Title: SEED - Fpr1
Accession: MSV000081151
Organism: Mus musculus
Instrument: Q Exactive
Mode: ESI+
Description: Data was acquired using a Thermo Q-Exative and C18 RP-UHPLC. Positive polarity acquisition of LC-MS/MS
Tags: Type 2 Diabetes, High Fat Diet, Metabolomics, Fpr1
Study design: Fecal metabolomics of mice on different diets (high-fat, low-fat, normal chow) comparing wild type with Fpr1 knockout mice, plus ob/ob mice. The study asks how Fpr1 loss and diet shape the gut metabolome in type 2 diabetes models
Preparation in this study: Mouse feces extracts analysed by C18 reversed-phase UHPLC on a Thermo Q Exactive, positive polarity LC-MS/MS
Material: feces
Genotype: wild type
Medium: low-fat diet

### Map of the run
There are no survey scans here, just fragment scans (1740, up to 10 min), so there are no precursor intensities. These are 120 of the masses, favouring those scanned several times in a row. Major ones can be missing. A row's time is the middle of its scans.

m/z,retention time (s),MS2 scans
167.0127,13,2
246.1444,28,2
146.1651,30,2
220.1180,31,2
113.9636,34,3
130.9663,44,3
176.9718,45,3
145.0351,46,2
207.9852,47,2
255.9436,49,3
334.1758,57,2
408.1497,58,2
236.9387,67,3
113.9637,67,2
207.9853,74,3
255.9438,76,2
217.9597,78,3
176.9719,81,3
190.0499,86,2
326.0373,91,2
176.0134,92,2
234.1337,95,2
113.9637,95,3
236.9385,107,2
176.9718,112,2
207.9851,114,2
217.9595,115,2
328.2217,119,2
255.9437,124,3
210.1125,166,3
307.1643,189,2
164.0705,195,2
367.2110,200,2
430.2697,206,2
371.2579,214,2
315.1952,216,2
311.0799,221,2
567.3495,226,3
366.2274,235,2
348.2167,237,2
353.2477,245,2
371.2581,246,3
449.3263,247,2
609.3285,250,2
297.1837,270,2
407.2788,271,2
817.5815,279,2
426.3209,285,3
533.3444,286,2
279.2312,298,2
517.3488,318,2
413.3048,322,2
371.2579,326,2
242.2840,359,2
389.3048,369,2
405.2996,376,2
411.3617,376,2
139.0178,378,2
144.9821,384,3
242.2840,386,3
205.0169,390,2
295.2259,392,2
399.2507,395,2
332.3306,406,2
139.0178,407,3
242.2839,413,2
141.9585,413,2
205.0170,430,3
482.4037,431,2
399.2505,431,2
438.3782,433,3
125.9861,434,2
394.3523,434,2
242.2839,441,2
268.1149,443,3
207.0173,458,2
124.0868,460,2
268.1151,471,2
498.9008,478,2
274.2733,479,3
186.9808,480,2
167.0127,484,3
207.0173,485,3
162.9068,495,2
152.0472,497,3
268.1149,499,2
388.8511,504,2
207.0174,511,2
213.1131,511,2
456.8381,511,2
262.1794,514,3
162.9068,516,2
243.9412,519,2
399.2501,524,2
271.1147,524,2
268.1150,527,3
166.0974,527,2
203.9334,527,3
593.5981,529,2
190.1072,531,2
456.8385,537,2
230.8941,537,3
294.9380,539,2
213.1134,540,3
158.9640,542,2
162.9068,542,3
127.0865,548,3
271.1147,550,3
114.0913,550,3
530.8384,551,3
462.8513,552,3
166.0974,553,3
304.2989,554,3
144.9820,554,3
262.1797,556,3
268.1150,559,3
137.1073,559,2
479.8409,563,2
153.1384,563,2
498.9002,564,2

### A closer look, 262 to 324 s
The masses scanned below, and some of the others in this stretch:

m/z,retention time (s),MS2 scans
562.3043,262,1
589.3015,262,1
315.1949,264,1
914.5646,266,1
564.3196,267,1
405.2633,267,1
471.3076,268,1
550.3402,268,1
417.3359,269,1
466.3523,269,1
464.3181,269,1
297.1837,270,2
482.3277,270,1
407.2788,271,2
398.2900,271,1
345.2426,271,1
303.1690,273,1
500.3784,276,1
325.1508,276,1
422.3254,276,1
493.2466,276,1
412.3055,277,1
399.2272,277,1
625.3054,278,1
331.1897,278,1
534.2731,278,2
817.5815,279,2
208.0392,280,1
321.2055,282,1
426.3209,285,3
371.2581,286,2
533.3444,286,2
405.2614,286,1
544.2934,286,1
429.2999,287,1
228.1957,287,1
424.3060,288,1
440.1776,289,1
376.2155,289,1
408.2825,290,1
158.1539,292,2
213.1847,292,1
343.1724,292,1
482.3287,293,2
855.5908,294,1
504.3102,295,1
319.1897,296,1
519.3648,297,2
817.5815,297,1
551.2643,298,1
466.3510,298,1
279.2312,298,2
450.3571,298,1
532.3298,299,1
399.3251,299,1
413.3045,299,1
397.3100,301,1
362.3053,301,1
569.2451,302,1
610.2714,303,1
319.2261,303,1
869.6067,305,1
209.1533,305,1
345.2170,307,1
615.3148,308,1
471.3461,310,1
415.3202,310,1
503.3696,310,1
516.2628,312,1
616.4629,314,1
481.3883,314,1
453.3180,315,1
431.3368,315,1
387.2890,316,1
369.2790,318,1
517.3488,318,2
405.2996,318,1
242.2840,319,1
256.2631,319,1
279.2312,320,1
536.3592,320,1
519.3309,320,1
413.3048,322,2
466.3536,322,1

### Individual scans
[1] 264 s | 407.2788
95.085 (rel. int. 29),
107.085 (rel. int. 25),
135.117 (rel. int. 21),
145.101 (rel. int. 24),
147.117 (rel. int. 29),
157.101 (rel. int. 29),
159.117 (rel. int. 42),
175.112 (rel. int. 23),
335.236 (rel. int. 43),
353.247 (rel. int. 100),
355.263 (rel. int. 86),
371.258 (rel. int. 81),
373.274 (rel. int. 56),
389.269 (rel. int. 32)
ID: [M+H]+ of C24H38O5; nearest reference CC(CCC(=O)O)C1CCC2C3C(=O)C(O)C4CC(O)CCC4(C)C3CCC12C, or a close isomer.
Peak formulas, by exact mass: 95.085 C7H11+ | 107.085 C8H11+ | 135.117 C10H15+ | 145.101 C11H13+ | 147.117 C11H15+ | 157.101 C12H13+ | 159.117 C12H15+ | 175.112 C12H15O+ | 335.236 C24H31O+ | 353.247 C24H33O2+ | 371.258 C24H35O3+ | 389.269 C24H37O4+

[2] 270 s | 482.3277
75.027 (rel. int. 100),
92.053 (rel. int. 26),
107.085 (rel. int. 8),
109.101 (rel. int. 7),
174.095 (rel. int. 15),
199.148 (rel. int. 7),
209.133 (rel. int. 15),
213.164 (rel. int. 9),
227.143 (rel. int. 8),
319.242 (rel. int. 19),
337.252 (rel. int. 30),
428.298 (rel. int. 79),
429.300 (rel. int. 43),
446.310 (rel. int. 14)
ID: Level 3: related to the [M+H]+ ion of Met-CA, CSCCC(NC(=O)CCC(C)C1CCC2C3C(O)CC4CC(O)CCC4(C)C3CC(O)C12C)C(=O)O, with -C2H2O2 (-58.0055 Da). So [M+H]+ of C27H47NO4S. Treat the relationship as a lead only.
Peak formulas, by exact mass: 75.027 C3H7S+ | 92.053 C3H10NS+ | 107.085 C8H11+ | 174.095 C8H16NOS+ | 199.148 C15H19+ | 209.133 C16H17+ | 213.164 C16H21+ | 227.143 C16H19O+ | 319.242 C24H31+ | 337.252 C24H33O+ | 428.298 C27H42NOS+ | 446.310 C27H44NO2S+

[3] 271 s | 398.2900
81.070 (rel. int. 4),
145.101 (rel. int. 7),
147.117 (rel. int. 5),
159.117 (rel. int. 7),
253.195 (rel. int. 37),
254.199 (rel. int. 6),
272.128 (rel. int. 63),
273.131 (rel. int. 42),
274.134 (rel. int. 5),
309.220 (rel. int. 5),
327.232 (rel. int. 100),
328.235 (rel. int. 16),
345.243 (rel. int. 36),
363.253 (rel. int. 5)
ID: C22H40NO5+; most likely C22H36O5 as [M+NH4]+. No structure assigned.
Peak formulas, by exact mass: 81.070 C6H9+ | 145.101 C11H13+ | 147.117 C11H15+ | 159.117 C12H15+ | 253.195 C19H25+ | 327.232 C22H31O2+ | 345.243 C22H33O3+ | 363.253 C22H35O4+
Structure candidates for C22H36O5 [M+NH4]+, most likely first: Bisnorcholic acid, CC(C(=O)O)C1CCC2C3C(O)CC4CC(O)CCC4(C)C3CC(O)C12C: 0.40 | Dinoravicholic acid, CC(C(=O)O)C1C(O)CC2C3C(O)CC4CC(O)CCC4(C)C3CCC21C: 0.08 | Dinorhyocholic acid, CC(C(=O)O)C1CCC2C3C(O)C(O)C4CC(O)CCC4(C)C3CCC12C: 0.05 | other: 0.47

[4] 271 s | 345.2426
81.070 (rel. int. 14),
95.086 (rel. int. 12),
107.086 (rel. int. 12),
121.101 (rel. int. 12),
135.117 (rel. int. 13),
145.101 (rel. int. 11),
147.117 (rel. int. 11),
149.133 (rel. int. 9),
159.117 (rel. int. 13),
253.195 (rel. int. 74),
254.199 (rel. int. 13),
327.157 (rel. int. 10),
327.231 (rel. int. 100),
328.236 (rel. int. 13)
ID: Appears at about the same time as scan 3, and the two masses fit one molecule, C22H36O5, as [M+NH4]+ there and [M+H-2H2O]+ here. So this ion is probably C22H33O3+.
Peak formulas, by exact mass: 81.070 C6H9+ | 95.086 C7H11+ | 107.086 C8H11+ | 121.101 C9H13+ | 135.117 C10H15+ | 145.101 C11H13+ | 147.117 C11H15+ | 149.133 C11H17+ | 159.117 C12H15+ | 253.195 C19H25+ | 327.231 C22H31O2+

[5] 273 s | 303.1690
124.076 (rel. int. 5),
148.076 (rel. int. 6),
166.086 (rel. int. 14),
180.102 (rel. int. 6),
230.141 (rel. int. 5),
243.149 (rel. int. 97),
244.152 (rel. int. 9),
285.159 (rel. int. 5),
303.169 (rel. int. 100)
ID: [M+H]+ of C17H22N2O3; a weak lead is CCC1=C(C)C(=O)NC1=Cc1[nH]c(C)c(CCC(=O)O)c1C or something close to it. Likely class: Tetrapyrroles and derivatives.
Peak formulas, by exact mass: 124.076 C7H10NO+ | 148.076 C9H10NO+ | 166.086 C9H12NO2+ | 180.102 C10H14NO2+ | 243.149 C15H19N2O+ | 285.159 C17H21N2O2+ | 303.169 C17H23N2O3+ (precursor)
Structure candidates for C17H22N2O3 [M+H]+, most likely first: CCC1=C(C)C(=O)NC1=Cc1[nH]c(C)c(CCC(=O)O)c1C: 0.29 | CCC1=C(CC)C(=Cc2[nH]cc(CCC(=O)O)c2C)NC1=O: 0.05 | CCC1=C(C)C(=O)NC1=Cc1cc(C)c(CCCC(=O)O)[nH]1: 0.04 | other: 0.62

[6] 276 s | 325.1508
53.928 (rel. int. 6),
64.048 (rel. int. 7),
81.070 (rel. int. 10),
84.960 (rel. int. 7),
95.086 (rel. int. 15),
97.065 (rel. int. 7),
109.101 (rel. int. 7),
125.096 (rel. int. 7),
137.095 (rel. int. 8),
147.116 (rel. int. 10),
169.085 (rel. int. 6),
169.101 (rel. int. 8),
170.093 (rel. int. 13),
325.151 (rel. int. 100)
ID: Elutes with scan 5, and the two masses fit one molecule, C17H22N2O3, as [M+H]+ there and [M+Na]+ here. That would make the ion C17H22N2NaO3+.
Peak formulas, by exact mass: 81.070 C6H9+ | 95.086 C7H11+ | 97.065 C6H9O+ | 109.101 C8H13+ | 125.096 C8H13O+ | 137.095 C9H13O+ | 147.116 C11H15+ | 169.085 C9H13O3+ | 169.101 C13H13+ | 325.151 C17H22N2NaO3+ (precursor)

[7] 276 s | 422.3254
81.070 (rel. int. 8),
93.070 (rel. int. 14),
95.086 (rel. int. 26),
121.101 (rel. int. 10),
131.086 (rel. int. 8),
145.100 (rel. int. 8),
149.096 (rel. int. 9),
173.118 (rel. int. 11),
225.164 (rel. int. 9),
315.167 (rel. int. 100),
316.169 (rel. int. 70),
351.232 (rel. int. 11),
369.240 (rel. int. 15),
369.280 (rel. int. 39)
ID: Tentative composition C25H44NO4+. This scan alone may not settle the call.

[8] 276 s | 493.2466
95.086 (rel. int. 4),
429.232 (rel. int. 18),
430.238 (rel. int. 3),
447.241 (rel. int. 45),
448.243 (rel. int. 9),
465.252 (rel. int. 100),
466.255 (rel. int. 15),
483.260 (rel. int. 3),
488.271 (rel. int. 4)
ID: Precursor loses CO to 465.252, CH2O2 to 447.241, CH2O2 + H2O to 429.232. Formula candidates: C23H41O9S+, score 0.15. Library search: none.

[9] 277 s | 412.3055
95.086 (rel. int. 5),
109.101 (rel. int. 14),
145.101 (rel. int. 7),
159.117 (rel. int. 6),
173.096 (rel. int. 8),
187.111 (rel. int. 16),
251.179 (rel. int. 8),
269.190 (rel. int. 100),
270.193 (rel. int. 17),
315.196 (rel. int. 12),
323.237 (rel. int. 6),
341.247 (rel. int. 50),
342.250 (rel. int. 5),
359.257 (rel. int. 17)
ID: Tentative composition C23H42NO5+. Some main peaks are unassigned, so the spectrum may be mixed.

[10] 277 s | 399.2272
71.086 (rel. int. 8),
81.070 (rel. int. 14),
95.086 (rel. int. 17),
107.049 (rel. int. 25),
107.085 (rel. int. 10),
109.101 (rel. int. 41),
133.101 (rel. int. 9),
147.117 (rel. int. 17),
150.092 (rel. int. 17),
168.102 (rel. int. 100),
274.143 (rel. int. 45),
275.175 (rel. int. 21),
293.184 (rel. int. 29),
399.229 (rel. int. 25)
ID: C23H31N2O4+; most likely C23H30N2O4 as [M+H]+. No structure assigned.
Peak formulas, by exact mass: 71.086 C5H11+ | 81.070 C6H9+ | 95.086 C7H11+ | 107.049 C7H7O+ | 107.085 C8H11+ | 109.101 C8H13+ | 133.101 C10H13+ | 147.117 C11H15+ | 150.092 C9H12NO+ | 168.102 C9H14NO2+ | 274.143 C16H20NO3+ | 275.175 C16H23N2O2+ | 399.229 C23H31N2O4+ (precursor)

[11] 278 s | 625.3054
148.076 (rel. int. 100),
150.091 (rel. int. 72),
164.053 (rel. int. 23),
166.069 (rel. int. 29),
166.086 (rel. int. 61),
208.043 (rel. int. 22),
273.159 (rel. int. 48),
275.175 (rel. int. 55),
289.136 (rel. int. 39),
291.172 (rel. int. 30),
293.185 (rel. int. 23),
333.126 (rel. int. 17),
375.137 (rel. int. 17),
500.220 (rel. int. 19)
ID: C33H45N4O6S+; most likely C33H44N4O6S as [M+H]+. No structure assigned. Likely class: Tetrapyrroles and derivatives.
Peak formulas, by exact mass: 148.076 C9H10NO+ | 150.091 C9H12NO+ | 164.053 C9H10NS+ | 166.069 C9H12NS+ | 166.086 C9H12NO2+ | 208.043 C10H10NO2S+ | 273.159 C16H21N2O2+ | 275.175 C16H23N2O2+ | 289.136 C16H21N2OS+ | 291.172 C19H21N3+• | 293.185 C16H25N2O3+ | 375.137 C19H23N2O4S+ | 500.220 C26H34N3O5S+

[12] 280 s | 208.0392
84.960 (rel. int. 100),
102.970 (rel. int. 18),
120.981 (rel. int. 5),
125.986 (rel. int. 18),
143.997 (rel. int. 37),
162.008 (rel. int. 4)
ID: Probably not a sample metabolite as such: calcium adduct ion, CaC7H10N3O2+.

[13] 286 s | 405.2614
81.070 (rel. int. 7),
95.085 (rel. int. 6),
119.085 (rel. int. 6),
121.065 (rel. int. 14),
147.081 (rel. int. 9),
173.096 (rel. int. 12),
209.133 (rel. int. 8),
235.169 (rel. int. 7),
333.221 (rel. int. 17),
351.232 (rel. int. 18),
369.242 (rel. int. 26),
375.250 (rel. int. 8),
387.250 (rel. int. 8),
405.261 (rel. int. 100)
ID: Tentative composition C24H37O5+. This scan alone may not settle the call.
Peak formulas, by exact mass: 81.070 C6H9+ | 95.085 C7H11+ | 119.085 C9H11+ | 121.065 C8H9O+ | 147.081 C10H11O+ | 173.096 C12H13O+ | 209.133 C16H17+ | 235.169 C15H23O2+ | 333.221 C24H29O+ | 351.232 C24H31O2+ | 369.242 C24H33O3+ | 405.261 C24H37O5+ (precursor)
Structure candidates for C24H36O5 [M+H]+, most likely first: 3alpha,11-Dihydroxy-12-oxo-5beta-chol-9(11)-en-24-oic Acid, CC(CCC(=O)O)C1CCC2C3CCC4CC(O)CCC4(C)C3=C(O)C(=O)C12C: 0.06 | 2beta,3beta-Dihydroxy-6-oxo-5alpha-chol-7-en-24-oic acid, CC(CCC(=O)O)C1CCC2C3=CC(=O)C4CC(O)C(O)CC4(C)C3CCC21C: 0.03 | 6,7-diketolithocholic acid, CC(CCC(=O)O)C1CCC2C3C(=O)C(=O)C4CC(O)CCC4(C)C3CCC12C: 0.03 | other: 0.88

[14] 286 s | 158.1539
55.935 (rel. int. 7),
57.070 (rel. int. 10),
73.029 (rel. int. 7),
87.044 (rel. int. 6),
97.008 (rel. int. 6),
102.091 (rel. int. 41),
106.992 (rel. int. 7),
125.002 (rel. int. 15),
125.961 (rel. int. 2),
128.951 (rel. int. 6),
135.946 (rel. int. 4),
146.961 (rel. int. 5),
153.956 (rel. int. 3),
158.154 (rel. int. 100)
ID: C9H20NO+; most likely C9H19NO as [M+H]+. No structure assigned.

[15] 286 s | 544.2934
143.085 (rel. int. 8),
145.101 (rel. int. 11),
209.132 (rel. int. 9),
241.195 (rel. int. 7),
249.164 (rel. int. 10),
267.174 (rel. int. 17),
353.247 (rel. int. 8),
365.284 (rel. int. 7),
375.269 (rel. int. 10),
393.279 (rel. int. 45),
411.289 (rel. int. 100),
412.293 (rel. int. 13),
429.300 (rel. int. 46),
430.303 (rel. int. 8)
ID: C27H46NO8S+; most likely C27H42O8S as [M+NH4]+. No structure assigned.

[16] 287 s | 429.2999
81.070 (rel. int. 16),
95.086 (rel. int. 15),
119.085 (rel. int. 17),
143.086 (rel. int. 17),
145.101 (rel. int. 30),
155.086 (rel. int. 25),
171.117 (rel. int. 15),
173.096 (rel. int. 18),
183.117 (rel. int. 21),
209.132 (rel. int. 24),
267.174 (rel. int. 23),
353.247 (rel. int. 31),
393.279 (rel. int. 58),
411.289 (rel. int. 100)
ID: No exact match. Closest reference: a known compound, CC(CCCC(C)C1CCC2C3C(O)CC4CC(O)C(O)CC4(C)C3CC(O)C12C)C(=O)O ([M+H-2H2O]+ 431.3156), shifted by -2.0157 (-H2). That gives C27H41O4+. Treat the relationship as a lead only.
Peak formulas, by exact mass: 95.086 C7H11+ | 119.085 C9H11+ | 143.086 C11H11+ | 145.101 C11H13+ | 155.086 C12H11+ | 171.117 C13H15+ | 183.117 C14H15+ | 209.132 C16H17+ | 267.174 C19H23O+ | 353.247 C24H33O2+ | 393.279 C27H37O2+ | 411.289 C27H39O3+

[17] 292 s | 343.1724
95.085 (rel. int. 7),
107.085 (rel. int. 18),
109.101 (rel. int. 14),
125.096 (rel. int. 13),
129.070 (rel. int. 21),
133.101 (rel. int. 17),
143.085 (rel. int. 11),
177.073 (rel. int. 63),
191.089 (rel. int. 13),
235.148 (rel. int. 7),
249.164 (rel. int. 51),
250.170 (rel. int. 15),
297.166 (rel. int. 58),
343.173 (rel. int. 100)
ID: Tentative composition C21H27O2S+.
Peak formulas, by exact mass: 95.085 C7H11+ | 107.085 C8H11+ | 109.101 C8H13+ | 125.096 C8H13O+ | 129.070 C10H9+ | 133.101 C10H13+ | 143.085 C11H11+ | 177.073 C11H13S+ | 191.089 C12H15S+ | 235.148 C18H19+ | 249.164 C19H21+ | 297.166 C20H25S+ | 343.173 C21H27O2S+ (precursor)

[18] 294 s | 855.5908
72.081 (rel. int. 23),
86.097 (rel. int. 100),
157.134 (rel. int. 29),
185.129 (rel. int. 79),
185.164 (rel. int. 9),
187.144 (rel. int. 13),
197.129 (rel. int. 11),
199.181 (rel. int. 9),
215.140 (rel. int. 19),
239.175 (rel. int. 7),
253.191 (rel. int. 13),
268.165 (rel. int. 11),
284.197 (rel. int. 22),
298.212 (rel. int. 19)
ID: Fragments with one fitting formula: 157.134 C8H17N2O+, 86.097 C5H12N+, 72.081 C4H10N+. Often a marker: 86.097 (leucine or isoleucine immonium); isomers are possible. No formula scored well. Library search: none.

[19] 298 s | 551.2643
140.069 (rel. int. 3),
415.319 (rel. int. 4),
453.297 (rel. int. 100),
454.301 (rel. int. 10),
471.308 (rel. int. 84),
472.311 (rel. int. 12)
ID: C27H44NaO8S+; most likely C27H44O8S as [M+Na]+. No structure assigned. Likely class: Steroids and steroid derivatives.
Peak formulas, by exact mass: 453.297 C27H42NaO4+ | 471.308 C27H44NaO5+

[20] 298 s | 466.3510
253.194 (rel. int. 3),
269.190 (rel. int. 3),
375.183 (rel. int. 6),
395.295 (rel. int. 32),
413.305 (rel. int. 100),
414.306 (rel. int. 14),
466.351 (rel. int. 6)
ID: C27H48NO5+; most likely C27H44O5 as [M+NH4]+. No structure assigned.
Peak formulas, by exact mass: 395.295 C27H39O2+ | 413.305 C27H41O3+ | 466.351 C27H48NO5+ (precursor)
Structure candidates for C27H44O5 [M+NH4]+, most likely first: 7beta,12alpha-Dihydroxy-3-oxo-5beta-cholestan-26-oic acid, CC(CCCC(C)C1CCC2C3C(O)CC4CC(=O)CCC4(C)C3CC(O)C12C)C(=O)O: 0.14 | other: 0.86

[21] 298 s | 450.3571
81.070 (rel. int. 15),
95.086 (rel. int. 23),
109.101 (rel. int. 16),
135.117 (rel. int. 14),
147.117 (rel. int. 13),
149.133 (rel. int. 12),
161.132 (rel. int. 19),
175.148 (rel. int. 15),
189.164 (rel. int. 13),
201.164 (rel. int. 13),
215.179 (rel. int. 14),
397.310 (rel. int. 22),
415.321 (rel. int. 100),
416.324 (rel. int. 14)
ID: Ion formula C27H48NO4+; adduct and structure open.
Peak formulas, by exact mass: 81.070 C6H9+ | 95.086 C7H11+ | 109.101 C8H13+ | 135.117 C10H15+ | 147.117 C11H15+ | 149.133 C11H17+ | 161.132 C12H17+ | 175.148 C13H19+ | 189.164 C14H21+ | 201.164 C15H21+ | 215.179 C16H23+ | 397.310 C27H41O2+ | 415.321 C27H43O3+

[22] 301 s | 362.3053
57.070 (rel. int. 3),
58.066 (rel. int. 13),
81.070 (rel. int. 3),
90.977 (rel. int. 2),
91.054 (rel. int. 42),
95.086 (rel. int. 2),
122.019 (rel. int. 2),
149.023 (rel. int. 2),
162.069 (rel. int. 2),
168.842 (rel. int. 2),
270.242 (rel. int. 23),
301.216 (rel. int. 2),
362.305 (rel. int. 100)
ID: Ion formula C23H40NO2+; adduct and structure open.
Peak formulas, by exact mass: 57.070 C4H9+ | 58.066 C3H8N+ | 81.070 C6H9+ | 91.054 C7H7+ | 95.086 C7H11+ | 270.242 C16H32NO2+ | 362.305 C23H40NO2+ (precursor)

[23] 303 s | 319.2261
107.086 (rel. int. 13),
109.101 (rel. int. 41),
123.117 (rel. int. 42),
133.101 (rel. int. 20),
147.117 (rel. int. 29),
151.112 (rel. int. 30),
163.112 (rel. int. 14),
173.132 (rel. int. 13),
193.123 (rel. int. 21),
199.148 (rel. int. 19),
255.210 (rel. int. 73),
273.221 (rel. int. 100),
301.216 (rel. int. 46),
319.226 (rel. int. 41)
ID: Ion formula C20H31O3+; adduct and structure open.
Peak formulas, by exact mass: 107.086 C8H11+ | 109.101 C8H13+ | 123.117 C9H15+ | 133.101 C10H13+ | 147.117 C11H15+ | 151.112 C10H15O+ | 163.112 C11H15O+ | 173.132 C13H17+ | 193.123 C12H17O2+ | 199.148 C15H19+ | 255.210 C19H27+ | 273.221 C19H29O+ | 301.216 C20H29O2+ | 319.226 C20H31O3+ (precursor)

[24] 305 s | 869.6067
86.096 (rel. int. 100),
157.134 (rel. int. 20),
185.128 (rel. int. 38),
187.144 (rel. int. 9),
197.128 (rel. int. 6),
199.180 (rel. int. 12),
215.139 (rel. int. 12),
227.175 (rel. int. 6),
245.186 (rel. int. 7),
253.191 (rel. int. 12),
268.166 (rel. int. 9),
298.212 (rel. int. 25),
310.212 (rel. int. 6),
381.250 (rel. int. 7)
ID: Fragments with one fitting formula: 157.134 C8H17N2O+, 86.096 C5H12N+. Often a marker: 86.096 (leucine or isoleucine immonium); isomers are possible. No formula scored well. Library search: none.

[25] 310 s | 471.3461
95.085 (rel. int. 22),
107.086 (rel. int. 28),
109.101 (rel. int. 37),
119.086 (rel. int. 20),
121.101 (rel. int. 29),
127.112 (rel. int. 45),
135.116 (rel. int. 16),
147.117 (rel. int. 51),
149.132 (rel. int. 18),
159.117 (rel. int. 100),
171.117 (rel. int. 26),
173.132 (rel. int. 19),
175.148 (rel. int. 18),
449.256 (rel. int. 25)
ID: C30H47O4+; most likely C30H46O4 as [M+H]+. No structure assigned.
Peak formulas, by exact mass: 95.085 C7H11+ | 107.086 C8H11+ | 109.101 C8H13+ | 119.086 C9H11+ | 121.101 C9H13+ | 127.112 C8H15O+ | 135.116 C10H15+ | 147.117 C11H15+ | 149.132 C11H17+ | 159.117 C12H15+ | 171.117 C13H15+ | 173.132 C13H17+ | 175.148 C13H19+
Structure candidates for C30H46O4 [M+H]+, most likely first: CC(C)C(=O)CCC(C)C1CCC2(C)C3CCC4C(C)(C(=O)O)C(=O)CCC45CC35CCC12C (in silico): 0.07 | C=C(C)C1CCC2(C(=O)O)CCC3(C)C(CCC4C5(C)CCC(=O)C(C)(C)C5C(O)CC43C)C12: 0.06 | other: 0.87

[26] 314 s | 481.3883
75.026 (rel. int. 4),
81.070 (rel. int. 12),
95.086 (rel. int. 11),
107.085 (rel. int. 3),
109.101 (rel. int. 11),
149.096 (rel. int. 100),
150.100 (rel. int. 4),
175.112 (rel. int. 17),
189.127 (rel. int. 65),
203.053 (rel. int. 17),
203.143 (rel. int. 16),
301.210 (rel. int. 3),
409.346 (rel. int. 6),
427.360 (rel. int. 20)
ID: Tentative composition C29H53O5+.
Peak formulas, by exact mass: 81.070 C6H9+ | 95.086 C7H11+ | 109.101 C8H13+ | 149.096 C10H13O+ | 175.112 C12H15O+ | 189.127 C13H17O+ | 203.143 C14H19O+ | 409.346 C29H45O+

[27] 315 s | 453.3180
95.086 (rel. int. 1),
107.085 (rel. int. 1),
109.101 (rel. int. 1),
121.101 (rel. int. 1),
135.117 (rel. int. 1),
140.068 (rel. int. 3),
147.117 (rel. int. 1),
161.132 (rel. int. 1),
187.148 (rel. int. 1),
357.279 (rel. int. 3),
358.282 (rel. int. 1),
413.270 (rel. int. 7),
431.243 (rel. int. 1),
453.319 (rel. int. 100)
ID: Tentative composition C24H46NaO6+. Another ion of the same compound would help confirm this.

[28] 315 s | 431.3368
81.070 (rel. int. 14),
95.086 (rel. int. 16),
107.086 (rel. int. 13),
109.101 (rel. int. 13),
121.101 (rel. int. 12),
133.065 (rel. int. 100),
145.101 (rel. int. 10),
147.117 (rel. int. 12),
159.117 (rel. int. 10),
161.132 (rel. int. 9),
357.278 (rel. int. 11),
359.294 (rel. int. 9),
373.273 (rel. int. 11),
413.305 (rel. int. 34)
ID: Fragments with one fitting formula: 161.132 C12H17+, 159.117 C12H15+, 147.117 C11H15+, 145.101 C11H13+, 121.101 C9H13+, 109.101 C8H13+, 107.086 C8H11+, 95.086 C7H11+, 81.070 C6H9+. Formula candidates: C25H43N4O2+, score 0.43. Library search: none.

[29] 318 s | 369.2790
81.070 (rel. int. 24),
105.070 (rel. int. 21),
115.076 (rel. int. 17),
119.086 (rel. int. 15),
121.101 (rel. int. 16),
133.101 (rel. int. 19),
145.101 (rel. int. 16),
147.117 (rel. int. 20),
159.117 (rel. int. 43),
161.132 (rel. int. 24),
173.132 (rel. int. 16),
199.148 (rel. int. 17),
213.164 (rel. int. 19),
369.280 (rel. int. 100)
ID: Ion formula C25H37O2+; adduct and structure open.
Peak formulas, by exact mass: 81.070 C6H9+ | 105.070 C8H9+ | 115.076 C6H11O2+ | 119.086 C9H11+ | 121.101 C9H13+ | 133.101 C10H13+ | 145.101 C11H13+ | 147.117 C11H15+ | 159.117 C12H15+ | 161.132 C12H17+ | 173.132 C13H17+ | 199.148 C15H19+ | 213.164 C16H21+ | 369.280 C25H37O2+ (precursor)

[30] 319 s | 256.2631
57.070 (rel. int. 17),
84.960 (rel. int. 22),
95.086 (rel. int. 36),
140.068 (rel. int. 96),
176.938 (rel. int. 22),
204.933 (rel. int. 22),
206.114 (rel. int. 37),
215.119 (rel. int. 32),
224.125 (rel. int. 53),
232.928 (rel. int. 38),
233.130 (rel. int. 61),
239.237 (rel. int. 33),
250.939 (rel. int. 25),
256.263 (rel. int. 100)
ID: Ion formula C16H34NO+; adduct and structure open. Another ion of the same compound would help confirm this. Some main peaks are unassigned, so the spectrum may be mixed.

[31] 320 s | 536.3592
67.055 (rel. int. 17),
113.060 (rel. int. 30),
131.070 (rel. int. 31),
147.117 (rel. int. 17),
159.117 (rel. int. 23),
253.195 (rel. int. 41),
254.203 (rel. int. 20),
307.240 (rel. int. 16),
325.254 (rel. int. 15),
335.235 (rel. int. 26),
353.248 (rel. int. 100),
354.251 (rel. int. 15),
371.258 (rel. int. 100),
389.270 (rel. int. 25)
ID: C30H50NO7+; most likely C30H46O7 as [M+NH4]+. No structure assigned. Likely class: Steroids and steroid derivatives.
Peak formulas, by exact mass: 67.055 C5H7+ | 113.060 C6H9O2+ | 131.070 C6H11O3+ | 147.117 C11H15+ | 159.117 C12H15+ | 253.195 C19H25+ | 254.203 C19H26+• | 325.254 C23H33O+ | 371.258 C24H35O3+ | 389.270 C24H37O4+

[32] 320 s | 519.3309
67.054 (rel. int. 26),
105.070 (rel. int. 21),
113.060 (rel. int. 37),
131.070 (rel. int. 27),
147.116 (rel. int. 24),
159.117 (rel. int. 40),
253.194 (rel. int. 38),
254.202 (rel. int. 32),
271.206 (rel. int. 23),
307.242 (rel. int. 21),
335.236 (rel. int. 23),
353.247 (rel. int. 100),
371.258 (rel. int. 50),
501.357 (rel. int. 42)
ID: Comes out with scan 31, and the two masses fit one molecule, C30H46O7, as [M+NH4]+ there and [M+H]+ here. So this ion is probably C30H47O7+.
Peak formulas, by exact mass: 67.054 C5H7+ | 105.070 C8H9+ | 113.060 C6H9O2+ | 131.070 C6H11O3+ | 147.116 C11H15+ | 159.117 C12H15+ | 253.194 C19H25+ | 254.202 C19H26+• | 271.206 C19H27O+ | 307.242 C23H31+ | 353.247 C24H33O2+ | 371.258 C24H35O3+

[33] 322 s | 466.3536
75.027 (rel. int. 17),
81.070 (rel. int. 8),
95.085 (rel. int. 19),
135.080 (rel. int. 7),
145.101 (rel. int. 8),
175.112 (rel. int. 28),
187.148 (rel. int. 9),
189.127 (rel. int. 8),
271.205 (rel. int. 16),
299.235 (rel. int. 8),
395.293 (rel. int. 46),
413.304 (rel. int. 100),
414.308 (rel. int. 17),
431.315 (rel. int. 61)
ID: C27H48NO5+; most likely C27H44O5 as [M+NH4]+. No structure assigned.
Peak formulas, by exact mass: 81.070 C6H9+ | 95.085 C7H11+ | 135.080 C9H11O+ | 145.101 C11H13+ | 175.112 C12H15O+ | 187.148 C14H19+ | 189.127 C13H17O+ | 413.304 C27H41O3+ | 431.315 C27H43O4+

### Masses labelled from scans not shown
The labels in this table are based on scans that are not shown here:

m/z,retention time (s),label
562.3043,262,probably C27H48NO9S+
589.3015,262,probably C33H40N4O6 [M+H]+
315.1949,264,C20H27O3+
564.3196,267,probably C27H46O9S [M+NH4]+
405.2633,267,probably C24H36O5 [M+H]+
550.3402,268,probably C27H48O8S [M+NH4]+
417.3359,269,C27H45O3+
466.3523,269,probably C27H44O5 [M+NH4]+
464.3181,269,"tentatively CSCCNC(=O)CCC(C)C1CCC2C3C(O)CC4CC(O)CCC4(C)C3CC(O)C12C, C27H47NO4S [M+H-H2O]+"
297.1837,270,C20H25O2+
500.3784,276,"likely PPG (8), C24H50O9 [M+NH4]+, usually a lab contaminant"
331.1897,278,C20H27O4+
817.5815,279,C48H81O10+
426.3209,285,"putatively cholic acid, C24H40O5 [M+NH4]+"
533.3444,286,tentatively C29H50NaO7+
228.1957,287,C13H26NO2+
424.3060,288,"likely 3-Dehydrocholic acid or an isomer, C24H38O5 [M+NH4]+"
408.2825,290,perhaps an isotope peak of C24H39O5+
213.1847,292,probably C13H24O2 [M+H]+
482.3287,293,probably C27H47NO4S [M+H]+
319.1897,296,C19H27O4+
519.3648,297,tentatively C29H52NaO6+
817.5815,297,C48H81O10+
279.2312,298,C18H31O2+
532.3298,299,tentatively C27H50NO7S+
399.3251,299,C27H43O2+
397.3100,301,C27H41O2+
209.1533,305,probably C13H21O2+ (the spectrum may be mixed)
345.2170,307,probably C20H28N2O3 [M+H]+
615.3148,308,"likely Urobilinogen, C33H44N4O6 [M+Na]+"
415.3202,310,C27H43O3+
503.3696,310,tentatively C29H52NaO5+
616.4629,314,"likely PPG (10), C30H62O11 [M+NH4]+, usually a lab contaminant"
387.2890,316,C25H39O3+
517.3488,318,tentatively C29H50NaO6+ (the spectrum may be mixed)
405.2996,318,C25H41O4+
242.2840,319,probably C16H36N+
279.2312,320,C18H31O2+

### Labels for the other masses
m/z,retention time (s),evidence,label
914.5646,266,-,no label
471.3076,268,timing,probably [M+Na]+ of the molecule that gives 466.3523 (C27H44O5)
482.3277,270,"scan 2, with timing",probably [M+H]+ of the molecule that gives 464.3181 (C27H47NO4S)
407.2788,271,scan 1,"tentatively CC(CCC(=O)O)C1CCC2C3C(=O)C(O)C4CC(O)CCC4(C)C3CCC12C or an isomer, C24H38O5 [M+H]+"
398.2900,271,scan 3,probably C22H36O5 [M+NH4]+
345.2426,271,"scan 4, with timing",probably [M+H-2H2O]+ of the molecule that gives 398.2900 (C22H36O5)
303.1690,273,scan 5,"tentatively CCC1=C(C)C(=O)NC1=Cc1[nH]c(C)c(CCC(=O)O)c1C or an isomer, C17H22N2O3 [M+H]+"
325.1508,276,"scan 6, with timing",probably [M+Na]+ of the molecule that gives 303.1690 (tentatively CCC1=C(C)C(=O)NC1=Cc1[nH]c(C)c(CCC(=O)O)c1C or an isomer)
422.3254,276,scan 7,tentatively C25H44NO4+
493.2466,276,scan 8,no label
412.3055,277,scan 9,tentatively C23H42NO5+ (the spectrum may be mixed)
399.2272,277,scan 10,probably C23H30N2O4 [M+H]+
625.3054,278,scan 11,probably C33H44N4O6S [M+H]+
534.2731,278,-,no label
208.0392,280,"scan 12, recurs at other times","probably a calcium adduct ion (perhaps background, or a peak's tail)"
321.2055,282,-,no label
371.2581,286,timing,probably [M+H-2H2O]+ of the molecule that gives 424.3060 (likely 3-Dehydrocholic acid or an isomer)
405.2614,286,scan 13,tentatively C24H37O5+
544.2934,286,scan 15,probably C27H42O8S [M+NH4]+
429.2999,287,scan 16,C27H41O4+
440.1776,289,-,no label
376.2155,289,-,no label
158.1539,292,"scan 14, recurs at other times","probably C9H19NO [M+H]+ (perhaps background, or a peak's tail)"
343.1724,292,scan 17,tentatively C21H27O2S+
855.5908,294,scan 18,no label
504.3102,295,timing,probably [M+Na]+ of the molecule that gives 482.3287 (C27H47NO4S)
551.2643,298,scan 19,probably C27H44O8S [M+Na]+
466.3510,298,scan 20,probably C27H44O5 [M+NH4]+
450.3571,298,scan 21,C27H48NO4+
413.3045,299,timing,probably [M+H-2H2O]+ of the molecule that gives 466.3510 (C27H44O5)
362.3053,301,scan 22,C23H40NO2+
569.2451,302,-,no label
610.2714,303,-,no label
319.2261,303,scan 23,C20H31O3+
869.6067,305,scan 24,no label
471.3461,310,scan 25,probably C30H46O4 [M+H]+
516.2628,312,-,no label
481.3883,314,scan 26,tentatively C29H53O5+
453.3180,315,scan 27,tentatively C24H46NaO6+
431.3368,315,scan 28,no label
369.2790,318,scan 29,C25H37O2+
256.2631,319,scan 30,probably C16H34NO+ (the spectrum may be mixed)
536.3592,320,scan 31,probably C30H46O7 [M+NH4]+
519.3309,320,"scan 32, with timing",probably [M+H]+ of the molecule that gives 536.3592 (C30H46O7)
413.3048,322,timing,probably [M+H-2H2O]+ of the molecule that gives 466.3536 (C27H44O5)
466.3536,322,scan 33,probably C27H44O5 [M+NH4]+

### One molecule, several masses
- At 269 s, 2 masses probably come from one molecule, C27H44O5: 466.3523 [M+NH4]+ and 471.3076 [M+Na]+.
- At 269 s, 2 masses probably come from one molecule, tentatively CSCCNC(=O)CCC(C)C1CCC2C3C(O)CC4CC(O)CCC4(C)C3CC(O)C12C (C27H47NO4S): 464.3181 [M+H-H2O]+ and 482.3277 [M+H]+.
- At 271 s, 2 masses probably come from one molecule, C22H36O5: 398.2900 [M+NH4]+ and 345.2426 [M+H-2H2O]+.
- At 273 s, 2 masses probably come from one molecule, tentatively CCC1=C(C)C(=O)NC1=Cc1[nH]c(C)c(CCC(=O)O)c1C or an isomer (C17H22N2O3): 303.1690 [M+H]+ and 325.1508 [M+Na]+.
- At 288 s, 2 masses probably come from one molecule, likely 3-Dehydrocholic acid or an isomer (C24H38O5): 424.3060 [M+NH4]+ and 371.2581 [M+H-2H2O]+.
- At 293 s, 2 masses probably come from one molecule, C27H47NO4S: 482.3287 [M+H]+ and 504.3102 [M+Na]+.
- At 298 s, 2 masses probably come from one molecule, C27H44O5: 466.3510 [M+NH4]+ and 413.3045 [M+H-2H2O]+.
- At 320 s, 2 masses probably come from one molecule, C30H46O7: 536.3592 [M+NH4]+ and 519.3309 [M+H]+.
- At 322 s, 2 masses probably come from one molecule, C27H44O5: 466.3536 [M+NH4]+ and 413.3048 [M+H-2H2O]+.